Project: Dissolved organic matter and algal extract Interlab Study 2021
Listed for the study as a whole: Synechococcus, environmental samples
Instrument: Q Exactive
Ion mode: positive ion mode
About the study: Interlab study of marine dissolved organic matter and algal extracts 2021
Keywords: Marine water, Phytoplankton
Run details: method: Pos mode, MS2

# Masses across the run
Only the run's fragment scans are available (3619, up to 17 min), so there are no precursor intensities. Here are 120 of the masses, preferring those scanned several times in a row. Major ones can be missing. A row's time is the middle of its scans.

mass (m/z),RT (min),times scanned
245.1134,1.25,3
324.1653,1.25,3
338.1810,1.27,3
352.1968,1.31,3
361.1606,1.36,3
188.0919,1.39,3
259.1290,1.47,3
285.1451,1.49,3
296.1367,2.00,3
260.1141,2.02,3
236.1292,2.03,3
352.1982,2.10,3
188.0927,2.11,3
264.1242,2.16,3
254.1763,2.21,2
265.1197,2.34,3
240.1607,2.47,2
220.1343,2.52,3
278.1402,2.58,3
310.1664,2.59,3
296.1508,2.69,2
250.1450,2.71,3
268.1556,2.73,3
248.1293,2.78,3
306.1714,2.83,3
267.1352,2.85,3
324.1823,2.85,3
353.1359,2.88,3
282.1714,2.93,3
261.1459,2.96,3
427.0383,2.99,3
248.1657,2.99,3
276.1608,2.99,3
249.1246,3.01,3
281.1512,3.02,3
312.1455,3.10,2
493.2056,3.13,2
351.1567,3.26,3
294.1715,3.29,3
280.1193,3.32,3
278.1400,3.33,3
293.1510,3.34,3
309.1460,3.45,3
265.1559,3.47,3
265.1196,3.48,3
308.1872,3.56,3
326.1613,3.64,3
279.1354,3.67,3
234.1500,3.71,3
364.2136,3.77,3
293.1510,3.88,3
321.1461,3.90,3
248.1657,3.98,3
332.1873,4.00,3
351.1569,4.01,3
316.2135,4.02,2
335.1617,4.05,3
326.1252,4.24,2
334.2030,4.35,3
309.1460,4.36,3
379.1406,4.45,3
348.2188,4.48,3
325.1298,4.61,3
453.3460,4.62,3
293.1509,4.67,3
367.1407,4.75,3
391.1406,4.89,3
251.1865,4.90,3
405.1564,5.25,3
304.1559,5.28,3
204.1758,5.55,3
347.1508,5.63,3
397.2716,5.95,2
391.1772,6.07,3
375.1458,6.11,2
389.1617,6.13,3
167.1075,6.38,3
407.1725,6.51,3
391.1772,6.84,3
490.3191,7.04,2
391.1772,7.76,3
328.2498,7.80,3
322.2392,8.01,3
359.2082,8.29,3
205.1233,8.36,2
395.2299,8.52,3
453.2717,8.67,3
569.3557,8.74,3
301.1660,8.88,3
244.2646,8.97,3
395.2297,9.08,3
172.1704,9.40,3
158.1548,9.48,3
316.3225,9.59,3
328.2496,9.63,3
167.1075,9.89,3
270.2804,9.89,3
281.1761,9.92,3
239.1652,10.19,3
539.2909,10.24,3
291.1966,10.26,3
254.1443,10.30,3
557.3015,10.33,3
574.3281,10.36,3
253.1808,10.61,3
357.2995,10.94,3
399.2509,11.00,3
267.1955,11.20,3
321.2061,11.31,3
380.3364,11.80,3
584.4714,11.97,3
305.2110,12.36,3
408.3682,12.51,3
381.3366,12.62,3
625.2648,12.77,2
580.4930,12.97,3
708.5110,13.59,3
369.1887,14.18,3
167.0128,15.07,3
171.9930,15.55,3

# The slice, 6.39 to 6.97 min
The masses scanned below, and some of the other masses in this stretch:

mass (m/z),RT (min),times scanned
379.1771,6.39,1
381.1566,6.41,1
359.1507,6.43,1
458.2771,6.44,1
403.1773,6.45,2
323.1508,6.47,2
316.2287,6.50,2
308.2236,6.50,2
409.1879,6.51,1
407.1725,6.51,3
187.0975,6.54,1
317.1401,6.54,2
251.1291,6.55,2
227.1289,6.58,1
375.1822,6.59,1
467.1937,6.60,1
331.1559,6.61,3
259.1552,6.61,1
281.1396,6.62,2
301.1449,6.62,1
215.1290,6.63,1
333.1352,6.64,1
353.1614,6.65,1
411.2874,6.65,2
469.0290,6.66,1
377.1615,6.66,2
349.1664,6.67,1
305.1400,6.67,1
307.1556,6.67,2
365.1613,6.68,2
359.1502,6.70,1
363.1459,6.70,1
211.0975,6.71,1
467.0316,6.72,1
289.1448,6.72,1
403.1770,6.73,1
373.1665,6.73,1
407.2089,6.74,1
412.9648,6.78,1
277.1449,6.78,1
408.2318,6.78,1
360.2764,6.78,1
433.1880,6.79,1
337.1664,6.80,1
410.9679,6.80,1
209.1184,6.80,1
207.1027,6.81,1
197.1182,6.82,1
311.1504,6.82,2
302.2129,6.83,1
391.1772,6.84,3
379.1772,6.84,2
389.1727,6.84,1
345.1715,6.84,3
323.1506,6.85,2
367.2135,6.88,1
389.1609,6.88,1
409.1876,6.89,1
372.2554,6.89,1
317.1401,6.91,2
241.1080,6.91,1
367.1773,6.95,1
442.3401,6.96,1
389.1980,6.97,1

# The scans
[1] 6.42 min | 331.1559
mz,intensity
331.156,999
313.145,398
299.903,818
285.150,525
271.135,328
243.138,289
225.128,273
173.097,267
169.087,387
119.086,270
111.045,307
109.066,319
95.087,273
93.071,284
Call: Ion C19H23O5+, likely [M+H]+ of C19H22O5; structure open.
Peak formulas, by exact mass:
- 331.156: C19H23O5+ precursor
- 313.145: C19H21O4+ (H2O lost)
- 285.150: C18H21O3+ (CH2O2 lost)
- 271.135: C17H19O3+ (C2H4O2 lost)
- 243.138: C16H19O2+ (C3H4O3 lost)
- 225.128: C16H17O+
- 173.097: C12H13O+
- 169.087: C9H13O3+
- 119.086: C9H11+
- 111.045: C6H7O2+
- 109.066: C7H9O+
- 95.087: C7H11+
- 93.071: C7H9+

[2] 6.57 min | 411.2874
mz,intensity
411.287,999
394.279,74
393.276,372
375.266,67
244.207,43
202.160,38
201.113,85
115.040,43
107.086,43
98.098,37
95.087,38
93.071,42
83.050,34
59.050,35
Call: Ion formula probably C22H39N2O5+. This scan alone may not settle the call.
Peak formulas, by exact mass:
- 411.287: C22H39N2O5+ precursor
- 393.276: C22H37N2O4+ (H2O lost)
- 375.266: C22H35N2O3+ (2 H2O lost)
- 244.207: C17H26N+
- 202.160: C14H20N+
- 201.113: C10H17O4+
- 115.040: C5H7O3+
- 107.086: C8H11+
- 98.098: C6H12N+
- 95.087: C7H11+
- 93.071: C7H9+
- 83.050: C5H7O+
- 59.050: C3H7O+

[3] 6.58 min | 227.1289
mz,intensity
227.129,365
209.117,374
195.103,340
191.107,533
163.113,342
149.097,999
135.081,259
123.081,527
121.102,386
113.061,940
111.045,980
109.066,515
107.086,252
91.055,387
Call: Ion C12H19O4+, likely [M+H]+ of C12H18O4; structure open.
Peak formulas, by exact mass:
- 227.129: C12H19O4+ precursor
- 195.103: C11H15O3+ (CH4O lost)
- 191.107: C12H15O2+ (2 H2O lost)
- 163.113: C11H15O+ (CH2O2 + H2O lost)
- 149.097: C10H13O+ (C2H6O3 lost)
- 113.061: C6H9O2+
- 111.045: C6H7O2+
- 109.066: C7H9O+
- 107.086: C8H11+
- 91.055: C7H7+

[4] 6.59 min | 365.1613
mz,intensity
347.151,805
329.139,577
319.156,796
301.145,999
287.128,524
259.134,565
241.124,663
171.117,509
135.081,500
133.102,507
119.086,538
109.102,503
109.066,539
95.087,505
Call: Ion C19H25O7+, likely [M+H]+ of C19H24O7; structure open.
Peak formulas, by exact mass:
- 347.151: C19H23O6+ (H2O lost)
- 329.139: C19H21O5+ (2 H2O lost)
- 319.156: C18H23O5+ (CH2O2 lost)
- 301.145: C18H21O4+ (CH2O2 + H2O lost)
- 287.128: C17H19O4+ (C2H6O3 lost)
- 259.134: C16H19O3+
- 241.124: C16H17O2+
- 171.117: C13H15+
- 119.086: C9H11+
- 109.102: C8H13+
- 109.066: C7H9O+
- 95.087: C7H11+

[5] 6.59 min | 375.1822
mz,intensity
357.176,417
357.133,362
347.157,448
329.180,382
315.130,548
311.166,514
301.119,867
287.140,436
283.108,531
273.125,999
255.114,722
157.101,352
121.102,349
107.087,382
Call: Ion C21H27O6+, likely [M+H]+ of C21H26O6; structure open.
Peak formulas, by exact mass:
- 311.166: C20H23O3+ (CH2O2 + H2O lost)
- 157.101: C12H13+
- 107.087: C8H11+

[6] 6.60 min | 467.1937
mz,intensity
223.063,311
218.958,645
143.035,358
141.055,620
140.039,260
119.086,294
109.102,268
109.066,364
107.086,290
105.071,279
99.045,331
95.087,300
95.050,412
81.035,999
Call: Ion formula C23H31O10+; adduct and structure open.
Peak formulas, by exact mass:
- 143.035: C6H7O4+
- 141.055: C7H9O3+
- 119.086: C9H11+
- 109.102: C8H13+
- 109.066: C7H9O+
- 107.086: C8H11+
- 105.071: C8H9+
- 99.045: C5H7O2+
- 95.087: C7H11+
- 95.050: C6H7O+
- 81.035: C5H5O+

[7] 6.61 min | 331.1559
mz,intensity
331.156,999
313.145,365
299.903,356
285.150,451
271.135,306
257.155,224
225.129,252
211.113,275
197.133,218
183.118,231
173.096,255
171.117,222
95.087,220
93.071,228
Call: Ion C19H23O5+, likely [M+H]+ of C19H22O5; structure open.
Peak formulas, by exact mass:
- 331.156: C19H23O5+ precursor
- 313.145: C19H21O4+ (H2O lost)
- 285.150: C18H21O3+ (CH2O2 lost)
- 271.135: C17H19O3+ (C2H4O2 lost)
- 257.155: C17H21O2+ (C2H2O3 lost)
- 225.129: C16H17O+
- 211.113: C15H15O+
- 197.133: C15H17+
- 183.118: C14H15+
- 173.096: C12H13O+
- 171.117: C13H15+
- 95.087: C7H11+
- 93.071: C7H9+

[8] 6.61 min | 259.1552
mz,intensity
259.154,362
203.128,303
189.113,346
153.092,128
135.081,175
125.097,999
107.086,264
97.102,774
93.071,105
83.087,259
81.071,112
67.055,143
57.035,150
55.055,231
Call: Ion C13H23O5+, likely [M+H]+ of C13H22O5; structure open.
Peak formulas, by exact mass:
- 259.154: C13H23O5+ precursor
- 203.128: C10H19O4+ (C3H4O lost)
- 189.113: C9H17O4+ (C4H6O lost)
- 153.092: C9H13O2+
- 125.097: C8H13O+
- 107.086: C8H11+
- 97.102: C7H13+
- 93.071: C7H9+
- 83.087: C6H11+
- 81.071: C6H9+
- 67.055: C5H7+
- 57.035: C3H5O+
- 55.055: C4H7+
Possible structures for C13H22O5 [M+H]+ (probability):
- COC(=O)CCCCCCCC(=O)OCC1CO1 (in silico) (0.05)
- 9-[(3-methyloxiran-2-yl)methoxy]-9-oxononanoic acid, CC1OC1COC(=O)CCCCCCCC(=O)O (0.04)
- 10-(oxiran-2-ylmethoxy)-10-oxodecanoic acid, O=C(O)CCCCCCCCC(=O)OCC1CO1 (0.03)
- not listed (0.88)

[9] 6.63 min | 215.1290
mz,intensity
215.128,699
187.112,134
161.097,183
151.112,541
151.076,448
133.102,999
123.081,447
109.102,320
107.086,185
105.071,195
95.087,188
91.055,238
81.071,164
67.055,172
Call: Ion C11H19O4+, likely [M+H]+ of C11H18O4; structure open.
Peak formulas, by exact mass:
- 215.128: C11H19O4+ precursor
- 161.097: C11H13O+ (3 H2O lost)
- 151.112: C10H15O+ (CH2O2 + H2O lost)
- 151.076: C9H11O2+
- 109.102: C8H13+
- 107.086: C8H11+
- 105.071: C8H9+
- 95.087: C7H11+
- 91.055: C7H7+
- 81.071: C6H9+
- 67.055: C5H7+

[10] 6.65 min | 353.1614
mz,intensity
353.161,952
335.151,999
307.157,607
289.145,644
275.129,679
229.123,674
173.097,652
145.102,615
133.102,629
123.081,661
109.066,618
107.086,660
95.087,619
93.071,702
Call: Ion C18H25O7+, likely [M+H]+ of C18H24O7; structure open.
Peak formulas, by exact mass:
- 353.161: C18H25O7+ precursor
- 335.151: C18H23O6+ (H2O lost)
- 307.157: C17H23O5+ (CH2O2 lost)
- 289.145: C17H21O4+ (CH2O2 + H2O lost)
- 275.129: C16H19O4+ (C2H6O3 lost)
- 229.123: C15H17O2+
- 173.097: C12H13O+
- 145.102: C11H13+
- 109.066: C7H9O+
- 107.086: C8H11+
- 95.087: C7H11+
- 93.071: C7H9+

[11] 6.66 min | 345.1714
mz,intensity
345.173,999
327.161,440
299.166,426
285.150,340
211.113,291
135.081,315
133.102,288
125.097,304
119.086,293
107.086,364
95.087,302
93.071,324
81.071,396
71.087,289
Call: Ion formula C20H25O5+; adduct and structure open. Possibly formed in the source.
Peak formulas, by exact mass:
- 345.173: C20H25O5+ precursor
- 327.161: C20H23O4+ (H2O lost)
- 299.166: C19H23O3+ (CH2O2 lost)
- 285.150: C18H21O3+ (C2H4O2 lost)
- 211.113: C15H15O+
- 125.097: C8H13O+
- 119.086: C9H11+
- 107.086: C8H11+
- 95.087: C7H11+
- 93.071: C7H9+
- 81.071: C6H9+
- 71.087: C5H11+

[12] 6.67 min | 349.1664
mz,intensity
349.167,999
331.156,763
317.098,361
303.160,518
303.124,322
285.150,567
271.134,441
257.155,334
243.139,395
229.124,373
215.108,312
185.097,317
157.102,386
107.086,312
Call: Ion C19H25O6+, likely [M+H]+ of C19H24O6; structure open.
Peak formulas, by exact mass:
- 349.167: C19H25O6+ precursor
- 331.156: C19H23O5+ (H2O lost)
- 303.160: C18H23O4+ (CH2O2 lost)
- 303.124: C17H19O5+ (C2H6O lost)
- 285.150: C18H21O3+ (CH2O2 + H2O lost)
- 271.134: C17H19O3+ (C2H6O3 lost)
- 257.155: C17H21O2+ (C2H4O4 lost)
- 243.139: C16H19O2+
- 229.124: C15H17O2+
- 215.108: C14H15O2+
- 185.097: C13H13O+
- 157.102: C12H13+
- 107.086: C8H11+

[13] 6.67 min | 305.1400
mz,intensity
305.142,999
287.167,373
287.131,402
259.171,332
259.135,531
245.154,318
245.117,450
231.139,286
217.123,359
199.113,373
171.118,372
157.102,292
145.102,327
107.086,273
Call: Ion formula C17H21O5+; adduct and structure open.
Peak formulas, by exact mass:
- 305.142: C17H21O5+ precursor
- 287.131: C17H19O4+ (H2O lost)
- 259.135: C16H19O3+ (CH2O2 lost)
- 231.139: C15H19O2+ (C2H2O3 lost)
- 217.123: C14H17O2+ (C3H4O3 lost)
- 199.113: C14H15O+
- 171.118: C13H15+
- 157.102: C12H13+
- 145.102: C11H13+
- 107.086: C8H11+

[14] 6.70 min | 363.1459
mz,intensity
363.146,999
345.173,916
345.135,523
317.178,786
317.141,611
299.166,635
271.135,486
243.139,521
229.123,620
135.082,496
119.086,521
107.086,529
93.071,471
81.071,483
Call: Ion C19H23O7+, likely [M+H]+ of C19H22O7; structure open.
Peak formulas, by exact mass:
- 363.146: C19H23O7+ precursor
- 345.135: C19H21O6+ (H2O lost)
- 317.141: C18H21O5+ (CH2O2 lost)
- 271.135: C17H19O3+ (C2H4O4 lost)
- 243.139: C16H19O2+
- 229.123: C15H17O2+
- 119.086: C9H11+
- 107.086: C8H11+
- 93.071: C7H9+
- 81.071: C6H9+
Possible structures for C19H22O7 [M+H]+ (probability):
- Nagilactone C, CC(C)c1oc(=O)cc2c1C(O)C1OC(=O)C3(C)C(O)C4OC4C2(C)C13 (0.14)
- CC1C(=O)OC2CC34C5OC(=O)C3(OC3OC(=O)C(C)C34C(C)C5C)C21 (0.04)
- not listed (0.82)

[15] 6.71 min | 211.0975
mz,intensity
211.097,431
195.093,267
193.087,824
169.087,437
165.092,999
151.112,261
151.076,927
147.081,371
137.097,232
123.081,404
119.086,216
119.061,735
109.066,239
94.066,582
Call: Ion formula C11H15O4+; adduct and structure open.
Peak formulas, by exact mass:
- 211.097: C11H15O4+ precursor
- 193.087: C11H13O3+ (H2O lost)
- 169.087: C9H13O3+ (C2H2O lost)
- 165.092: C10H13O2+ (CH2O2 lost)
- 151.076: C9H11O2+ (C2H4O2 lost)
- 147.081: C10H11O+ (CH2O2 + H2O lost)
- 137.097: C9H13O+ (C2H2O3 lost)
- 119.086: C9H11+ (C2H4O4 lost)
- 109.066: C7H9O+

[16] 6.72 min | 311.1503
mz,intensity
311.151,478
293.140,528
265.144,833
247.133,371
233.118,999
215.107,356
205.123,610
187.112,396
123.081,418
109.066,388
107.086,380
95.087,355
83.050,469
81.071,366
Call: Ion C16H23O6+, likely [M+H]+ of C16H22O6; structure open.
Peak formulas, by exact mass:
- 311.151: C16H23O6+ precursor
- 293.140: C16H21O5+ (H2O lost)
- 265.144: C15H21O4+ (CH2O2 lost)
- 247.133: C15H19O3+ (CH2O2 + H2O lost)
- 233.118: C14H17O3+ (C2H6O3 lost)
- 215.107: C14H15O2+
- 205.123: C13H17O2+
- 187.112: C13H15O+
- 109.066: C7H9O+
- 107.086: C8H11+
- 95.087: C7H11+
- 83.050: C5H7O+
- 81.071: C6H9+

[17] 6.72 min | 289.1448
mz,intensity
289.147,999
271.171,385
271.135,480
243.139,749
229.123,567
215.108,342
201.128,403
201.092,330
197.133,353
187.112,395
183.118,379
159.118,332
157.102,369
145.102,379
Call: Ion formula C17H21O4+; adduct and structure open.
Peak formulas, by exact mass:
- 289.147: C17H21O4+ precursor
- 271.135: C17H19O3+ (H2O lost)
- 243.139: C16H19O2+ (CH2O2 lost)
- 229.123: C15H17O2+ (C2H4O2 lost)
- 215.108: C14H15O2+ (C3H6O2 lost)
- 201.128: C14H17O+ (C3H4O3 lost)
- 201.092: C13H13O2+ (C4H8O2 lost)
- 197.133: C15H17+ (C2H4O4 lost)
- 187.112: C13H15O+
- 183.118: C14H15+
- 159.118: C12H15+
- 157.102: C12H13+
- 145.102: C11H13+

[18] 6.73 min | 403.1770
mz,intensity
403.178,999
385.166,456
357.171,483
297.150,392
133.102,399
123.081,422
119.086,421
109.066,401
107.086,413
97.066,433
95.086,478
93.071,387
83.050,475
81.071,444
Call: Ion C22H27O7+, likely [M+H]+ of C22H26O7; structure open.
Peak formulas, by exact mass:
- 403.178: C22H27O7+ precursor
- 385.166: C22H25O6+ (H2O lost)
- 357.171: C21H25O5+ (CH2O2 lost)
- 297.150: C19H21O3+
- 119.086: C9H11+
- 109.066: C7H9O+
- 107.086: C8H11+
- 97.066: C6H9O+
- 95.086: C7H11+
- 93.071: C7H9+
- 83.050: C5H7O+
- 81.071: C6H9+

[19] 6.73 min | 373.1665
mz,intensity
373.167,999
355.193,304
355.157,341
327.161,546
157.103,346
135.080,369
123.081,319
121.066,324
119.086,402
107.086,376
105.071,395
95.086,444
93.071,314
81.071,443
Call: Ion formula C21H25O6+; adduct and structure open.
Peak formulas, by exact mass:
- 373.167: C21H25O6+ precursor
- 355.157: C21H23O5+ (H2O lost)
- 327.161: C20H23O4+ (CH2O2 lost)
- 157.103: C12H13+
- 121.066: C8H9O+
- 119.086: C9H11+
- 107.086: C8H11+
- 105.071: C8H9+
- 95.086: C7H11+
- 93.071: C7H9+
- 81.071: C6H9+

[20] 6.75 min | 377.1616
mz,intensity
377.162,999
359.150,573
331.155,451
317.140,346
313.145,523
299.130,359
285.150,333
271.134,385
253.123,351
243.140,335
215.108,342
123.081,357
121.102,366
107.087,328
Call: Ion C20H25O7+, likely [M+H]+ of C20H24O7; structure open.
Peak formulas, by exact mass:
- 377.162: C20H25O7+ precursor
- 359.150: C20H23O6+ (H2O lost)
- 331.155: C19H23O5+ (CH2O2 lost)
- 317.140: C18H21O5+ (C2H4O2 lost)
- 313.145: C19H21O4+ (CH2O2 + H2O lost)
- 299.130: C18H19O4+ (C2H6O3 lost)
- 285.150: C18H21O3+ (C2H4O4 lost)
- 271.134: C17H19O3+
- 253.123: C17H17O2+
- 243.140: C16H19O2+
- 215.108: C14H15O2+
- 107.087: C8H11+
Possible structures for C20H24O7 [M+H]+ (probability):
- Shinjudilactone, CC1=CC(=O)C(O)C2(C)C1CC1OC(=O)CC3C(C)C4(O)C(=O)OCC13C42 (0.12)
- CC1C(=O)OC2CC34C5CC(C(C)(C)C)C36CC(=O)OC6OC4(C(=O)O5)C21 (0.05)
- not listed (0.83)

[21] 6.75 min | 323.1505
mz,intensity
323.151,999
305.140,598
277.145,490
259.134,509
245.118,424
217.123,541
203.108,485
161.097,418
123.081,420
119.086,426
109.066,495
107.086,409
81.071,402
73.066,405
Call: Ion C17H23O6+, likely [M+H]+ of C17H22O6; structure open.
Peak formulas, by exact mass:
- 323.151: C17H23O6+ precursor
- 305.140: C17H21O5+ (H2O lost)
- 277.145: C16H21O4+ (CH2O2 lost)
- 259.134: C16H19O3+ (CH2O2 + H2O lost)
- 245.118: C15H17O3+ (C2H6O3 lost)
- 217.123: C14H17O2+
- 203.108: C13H15O2+
- 161.097: C11H13O+
- 119.086: C9H11+
- 109.066: C7H9O+
- 107.086: C8H11+
- 81.071: C6H9+
- 73.066: C4H9O+

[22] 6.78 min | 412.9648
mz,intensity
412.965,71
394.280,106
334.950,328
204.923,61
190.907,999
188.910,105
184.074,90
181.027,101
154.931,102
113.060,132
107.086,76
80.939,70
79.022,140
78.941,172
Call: By mass alone: 113.060 C6H9O2+, 107.086 C8H11+. Formula: undetermined. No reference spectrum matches.

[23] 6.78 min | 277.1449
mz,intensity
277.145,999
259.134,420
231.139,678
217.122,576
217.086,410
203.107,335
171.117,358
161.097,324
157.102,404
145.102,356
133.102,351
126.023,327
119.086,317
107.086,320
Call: Ion formula C16H21O4+; adduct and structure open.
Peak formulas, by exact mass:
- 277.145: C16H21O4+ precursor
- 259.134: C16H19O3+ (H2O lost)
- 231.139: C15H19O2+ (CH2O2 lost)
- 217.122: C14H17O2+ (C2H4O2 lost)
- 203.107: C13H15O2+ (C3H6O2 lost)
- 171.117: C13H15+
- 161.097: C11H13O+
- 157.102: C12H13+
- 145.102: C11H13+
- 119.086: C9H11+
- 107.086: C8H11+

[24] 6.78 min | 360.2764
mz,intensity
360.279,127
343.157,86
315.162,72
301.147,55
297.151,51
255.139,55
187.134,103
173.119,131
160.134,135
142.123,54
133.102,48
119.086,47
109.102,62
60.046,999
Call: Ion C19H38NO5+, likely [M+H]+ of C19H37NO5; structure open.
Peak formulas, by exact mass:
- 360.279: C19H38NO5+ precursor
- 187.134: C10H19O3+
- 173.119: C9H17O3+
- 160.134: C8H18NO2+
- 142.123: C8H16NO+
- 119.086: C9H11+
- 109.102: C8H13+
- 60.046: C2H6NO+

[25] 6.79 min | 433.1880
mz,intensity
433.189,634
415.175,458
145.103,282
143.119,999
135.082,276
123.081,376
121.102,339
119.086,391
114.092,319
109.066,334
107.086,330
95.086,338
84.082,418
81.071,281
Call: By mass alone: 145.103 C11H13+, 119.086 C9H11+, 114.092 C6H12NO+, 109.066 C7H9O+, 107.086 C8H11+, 95.086 C7H11+, 84.082 C5H10N+. Often a marker: 84.082 (lysine or pipecolate immonium); isomers are possible. Formula: undetermined. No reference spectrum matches.

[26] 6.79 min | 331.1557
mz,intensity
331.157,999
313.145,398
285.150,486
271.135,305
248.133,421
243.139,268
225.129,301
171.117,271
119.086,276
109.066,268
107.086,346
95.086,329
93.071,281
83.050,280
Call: Ion formula C19H23O5+; adduct and structure open.
Peak formulas, by exact mass:
- 331.157: C19H23O5+ precursor
- 313.145: C19H21O4+ (H2O lost)
- 285.150: C18H21O3+ (CH2O2 lost)
- 271.135: C17H19O3+ (C2H4O2 lost)
- 243.139: C16H19O2+ (C3H4O3 lost)
- 225.129: C16H17O+
- 171.117: C13H15+
- 119.086: C9H11+
- 109.066: C7H9O+
- 107.086: C8H11+
- 95.086: C7H11+
- 93.071: C7H9+
- 83.050: C5H7O+

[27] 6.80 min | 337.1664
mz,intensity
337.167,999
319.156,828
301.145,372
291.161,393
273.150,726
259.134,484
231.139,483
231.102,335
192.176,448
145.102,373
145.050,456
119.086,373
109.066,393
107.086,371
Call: Ion C18H25O6+, likely [M+H]+ of C18H24O6; structure open.
Peak formulas, by exact mass:
- 337.167: C18H25O6+ precursor
- 319.156: C18H23O5+ (H2O lost)
- 301.145: C18H21O4+ (2 H2O lost)
- 291.161: C17H23O4+ (CH2O2 lost)
- 273.150: C17H21O3+ (CH2O2 + H2O lost)
- 259.134: C16H19O3+ (C2H6O3 lost)
- 231.139: C15H19O2+
- 231.102: C14H15O3+
- 145.102: C11H13+
- 145.050: C6H9O4+
- 119.086: C9H11+
- 109.066: C7H9O+
- 107.086: C8H11+

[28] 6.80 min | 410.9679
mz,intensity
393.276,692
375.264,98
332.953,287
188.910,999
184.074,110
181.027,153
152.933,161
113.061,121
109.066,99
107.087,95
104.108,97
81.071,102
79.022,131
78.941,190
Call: By mass alone: 113.061 C6H9O2+, 109.066 C7H9O+, 107.087 C8H11+, 104.108 C5H14NO+, 81.071 C6H9+. Formula: undetermined. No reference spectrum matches.

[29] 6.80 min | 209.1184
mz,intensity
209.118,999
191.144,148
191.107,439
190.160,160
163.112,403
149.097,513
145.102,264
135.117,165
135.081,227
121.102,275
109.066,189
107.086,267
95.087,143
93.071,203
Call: Ion formula C12H17O3+; adduct and structure open.
Peak formulas, by exact mass:
- 209.118: C12H17O3+ precursor
- 191.107: C12H15O2+ (H2O lost)
- 163.112: C11H15O+ (CH2O2 lost)
- 149.097: C10H13O+ (C2H4O2 lost)
- 145.102: C11H13+ (CH2O2 + H2O lost)
- 135.117: C10H15+ (C2H2O3 lost)
- 109.066: C7H9O+
- 107.086: C8H11+
- 95.087: C7H11+
- 93.071: C7H9+

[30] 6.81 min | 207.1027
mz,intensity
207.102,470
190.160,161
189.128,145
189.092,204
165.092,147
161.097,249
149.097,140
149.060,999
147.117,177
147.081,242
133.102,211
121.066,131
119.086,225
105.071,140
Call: Ion formula C12H15O3+; adduct and structure open.
Peak formulas, by exact mass:
- 207.102: C12H15O3+ precursor
- 189.092: C12H13O2+ (H2O lost)
- 165.092: C10H13O2+ (C2H2O lost)
- 161.097: C11H13O+ (CH2O2 lost)
- 149.097: C10H13O+ (C2H2O2 lost)
- 149.060: C9H9O2+ (C3H6O lost)
- 147.081: C10H11O+ (C2H4O2 lost)
- 121.066: C8H9O+ (C4H6O2 lost)
- 119.086: C9H11+ (C3H4O3 lost)
- 105.071: C8H9+

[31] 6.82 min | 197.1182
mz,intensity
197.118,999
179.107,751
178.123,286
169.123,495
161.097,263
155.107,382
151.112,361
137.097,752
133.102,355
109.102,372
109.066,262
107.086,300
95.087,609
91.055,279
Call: Ion formula C11H17O3+; adduct and structure open.
Peak formulas, by exact mass:
- 197.118: C11H17O3+ precursor
- 179.107: C11H15O2+ (H2O lost)
- 169.123: C10H17O2+ (CO lost)
- 161.097: C11H13O+ (2 H2O lost)
- 155.107: C9H15O2+ (C2H2O lost)
- 151.112: C10H15O+ (CH2O2 lost)
- 137.097: C9H13O+ (C2H4O2 lost)
- 109.102: C8H13+ (C3H4O3 lost)
- 109.066: C7H9O+ (C4H8O2 lost)
- 107.086: C8H11+ (C3H6O3 lost)
- 95.087: C7H11+
- 91.055: C7H7+

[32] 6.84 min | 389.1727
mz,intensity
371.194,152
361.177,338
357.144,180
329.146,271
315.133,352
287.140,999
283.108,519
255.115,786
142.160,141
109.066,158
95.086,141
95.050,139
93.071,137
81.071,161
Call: Ion formula probably C20H25N2O6+.
Peak formulas, by exact mass:
- 361.177: C19H25N2O5+ (CO lost)
- 287.140: C16H19N2O3+
- 283.108: C16H15N2O3+
- 255.115: C15H15N2O2+
- 109.066: C7H9O+
- 95.086: C7H11+
- 95.050: C6H7O+
- 93.071: C7H9+
- 81.071: C6H9+
Possible structures for C20H24N2O6 [M+H]+ (probability):
- COC(=O)CCc1c(-c2[nH]c(C=O)c(C)c2CCC(=O)OC)[nH]c(C=O)c1C (0.09)
- COC(=O)CCc1c(C=O)[nH]c(-c2[nH]c(C=O)c(CCC(=O)OC)c2C)c1C (0.09)
- not listed (0.82)

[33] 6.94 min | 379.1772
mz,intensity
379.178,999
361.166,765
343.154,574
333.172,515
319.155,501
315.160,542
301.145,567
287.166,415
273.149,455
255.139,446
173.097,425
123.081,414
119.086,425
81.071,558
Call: Ion C20H27O7+, likely [M+H]+ of C20H26O7; structure open.
Peak formulas, by exact mass:
- 379.178: C20H27O7+ precursor
- 361.166: C20H25O6+ (H2O lost)
- 333.172: C19H25O5+ (CH2O2 lost)
- 319.155: C18H23O5+ (C2H4O2 lost)
- 315.160: C19H23O4+ (CH2O2 + H2O lost)
- 301.145: C18H21O4+ (C2H6O3 lost)
- 287.166: C18H23O3+ (C2H4O4 lost)
- 273.149: C17H21O3+
- 255.139: C17H19O2+
- 173.097: C12H13O+
- 119.086: C9H11+
- 81.071: C6H9+
Possible structures for C20H26O7 [M+H]+ (probability):
- CC1COC2C1C13OC4OC(=O)CC45C(C(C)(C)C)CC(OC1=O)C35C2O (0.08)
- CC1COC2CC34C5CC(C(C)(C)C)C36CC(=O)OC6OC4(C(=O)O5)C12O (0.04)
- not listed (0.88)

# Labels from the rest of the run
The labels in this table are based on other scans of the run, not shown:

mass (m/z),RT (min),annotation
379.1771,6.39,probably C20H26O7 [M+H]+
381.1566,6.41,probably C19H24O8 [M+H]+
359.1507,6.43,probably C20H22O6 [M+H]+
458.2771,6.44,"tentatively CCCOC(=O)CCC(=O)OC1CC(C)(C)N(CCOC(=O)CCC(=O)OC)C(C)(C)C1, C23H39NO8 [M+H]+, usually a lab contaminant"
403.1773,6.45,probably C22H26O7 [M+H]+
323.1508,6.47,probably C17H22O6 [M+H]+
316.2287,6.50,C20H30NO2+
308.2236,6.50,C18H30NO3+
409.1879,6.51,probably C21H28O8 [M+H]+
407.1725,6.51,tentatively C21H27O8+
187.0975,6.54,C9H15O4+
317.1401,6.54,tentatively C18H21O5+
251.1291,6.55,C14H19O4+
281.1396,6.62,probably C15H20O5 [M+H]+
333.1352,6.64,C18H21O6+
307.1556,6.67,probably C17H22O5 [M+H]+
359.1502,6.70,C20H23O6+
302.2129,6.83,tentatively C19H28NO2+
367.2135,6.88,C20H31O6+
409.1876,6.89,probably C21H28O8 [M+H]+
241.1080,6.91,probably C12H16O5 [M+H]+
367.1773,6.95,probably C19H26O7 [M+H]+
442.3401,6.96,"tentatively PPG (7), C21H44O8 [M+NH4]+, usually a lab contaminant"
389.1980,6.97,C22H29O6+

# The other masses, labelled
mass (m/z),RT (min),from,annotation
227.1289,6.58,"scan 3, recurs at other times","probably C12H18O4 [M+H]+ (perhaps background, or a peak's tail)"
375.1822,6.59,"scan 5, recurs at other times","probably C21H26O6 [M+H]+ (perhaps background, or a peak's tail)"
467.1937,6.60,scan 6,C23H31O10+
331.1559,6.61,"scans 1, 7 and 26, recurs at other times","probably C19H22O5 [M+H]+ (perhaps background, or a peak's tail)"
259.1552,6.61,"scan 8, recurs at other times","probably C13H22O5 [M+H]+ (perhaps background, or a peak's tail)"
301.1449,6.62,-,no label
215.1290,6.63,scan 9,probably C11H18O4 [M+H]+
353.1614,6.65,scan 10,probably C18H24O7 [M+H]+
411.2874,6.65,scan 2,tentatively C22H39N2O5+
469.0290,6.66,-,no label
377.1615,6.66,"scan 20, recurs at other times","probably C20H24O7 [M+H]+ (perhaps background, or a peak's tail)"
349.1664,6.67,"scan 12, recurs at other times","probably C19H24O6 [M+H]+ (perhaps background, or a peak's tail)"
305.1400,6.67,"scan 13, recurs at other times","C17H21O5+ (perhaps background, or a peak's tail)"
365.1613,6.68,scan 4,probably C19H24O7 [M+H]+
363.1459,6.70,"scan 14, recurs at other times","probably C19H22O7 [M+H]+ (perhaps background, or a peak's tail)"
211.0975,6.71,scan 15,C11H15O4+
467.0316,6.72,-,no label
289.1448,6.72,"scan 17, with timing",probably [M+H-H2O]+ of the molecule that gives 307.1556 (C17H22O5)
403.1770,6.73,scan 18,probably C22H26O7 [M+H]+
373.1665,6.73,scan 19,C21H25O6+
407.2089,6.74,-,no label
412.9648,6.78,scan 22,no label
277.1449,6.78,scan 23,C16H21O4+
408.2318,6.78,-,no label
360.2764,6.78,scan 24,probably C19H37NO5 [M+H]+
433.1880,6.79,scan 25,no label
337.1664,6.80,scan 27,probably C18H24O6 [M+H]+
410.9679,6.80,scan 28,no label
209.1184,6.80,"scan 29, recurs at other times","C12H17O3+ (perhaps background, or a peak's tail)"
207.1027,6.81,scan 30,C12H15O3+
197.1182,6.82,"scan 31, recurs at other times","C11H17O3+ (perhaps background, or a peak's tail)"
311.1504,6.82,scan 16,probably C16H22O6 [M+H]+
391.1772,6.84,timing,probably [M+H-H2O]+ of the molecule that gives 409.1876 (C21H28O8)
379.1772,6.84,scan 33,probably C20H26O7 [M+H]+
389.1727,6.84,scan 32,tentatively C20H25N2O6+
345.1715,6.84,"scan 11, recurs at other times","C20H25O5+ (perhaps background, or a peak's tail)"
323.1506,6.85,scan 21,probably C17H22O6 [M+H]+
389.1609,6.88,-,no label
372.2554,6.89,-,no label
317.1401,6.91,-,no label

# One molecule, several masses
- At 6.67 min, 2 masses probably come from one molecule, C17H22O5: 307.1556 [M+H]+ and 289.1448 [M+H-H2O]+.
- At 6.89 min, 2 masses probably come from one molecule, C21H28O8: 409.1876 [M+H]+ and 391.1772 [M+H-H2O]+.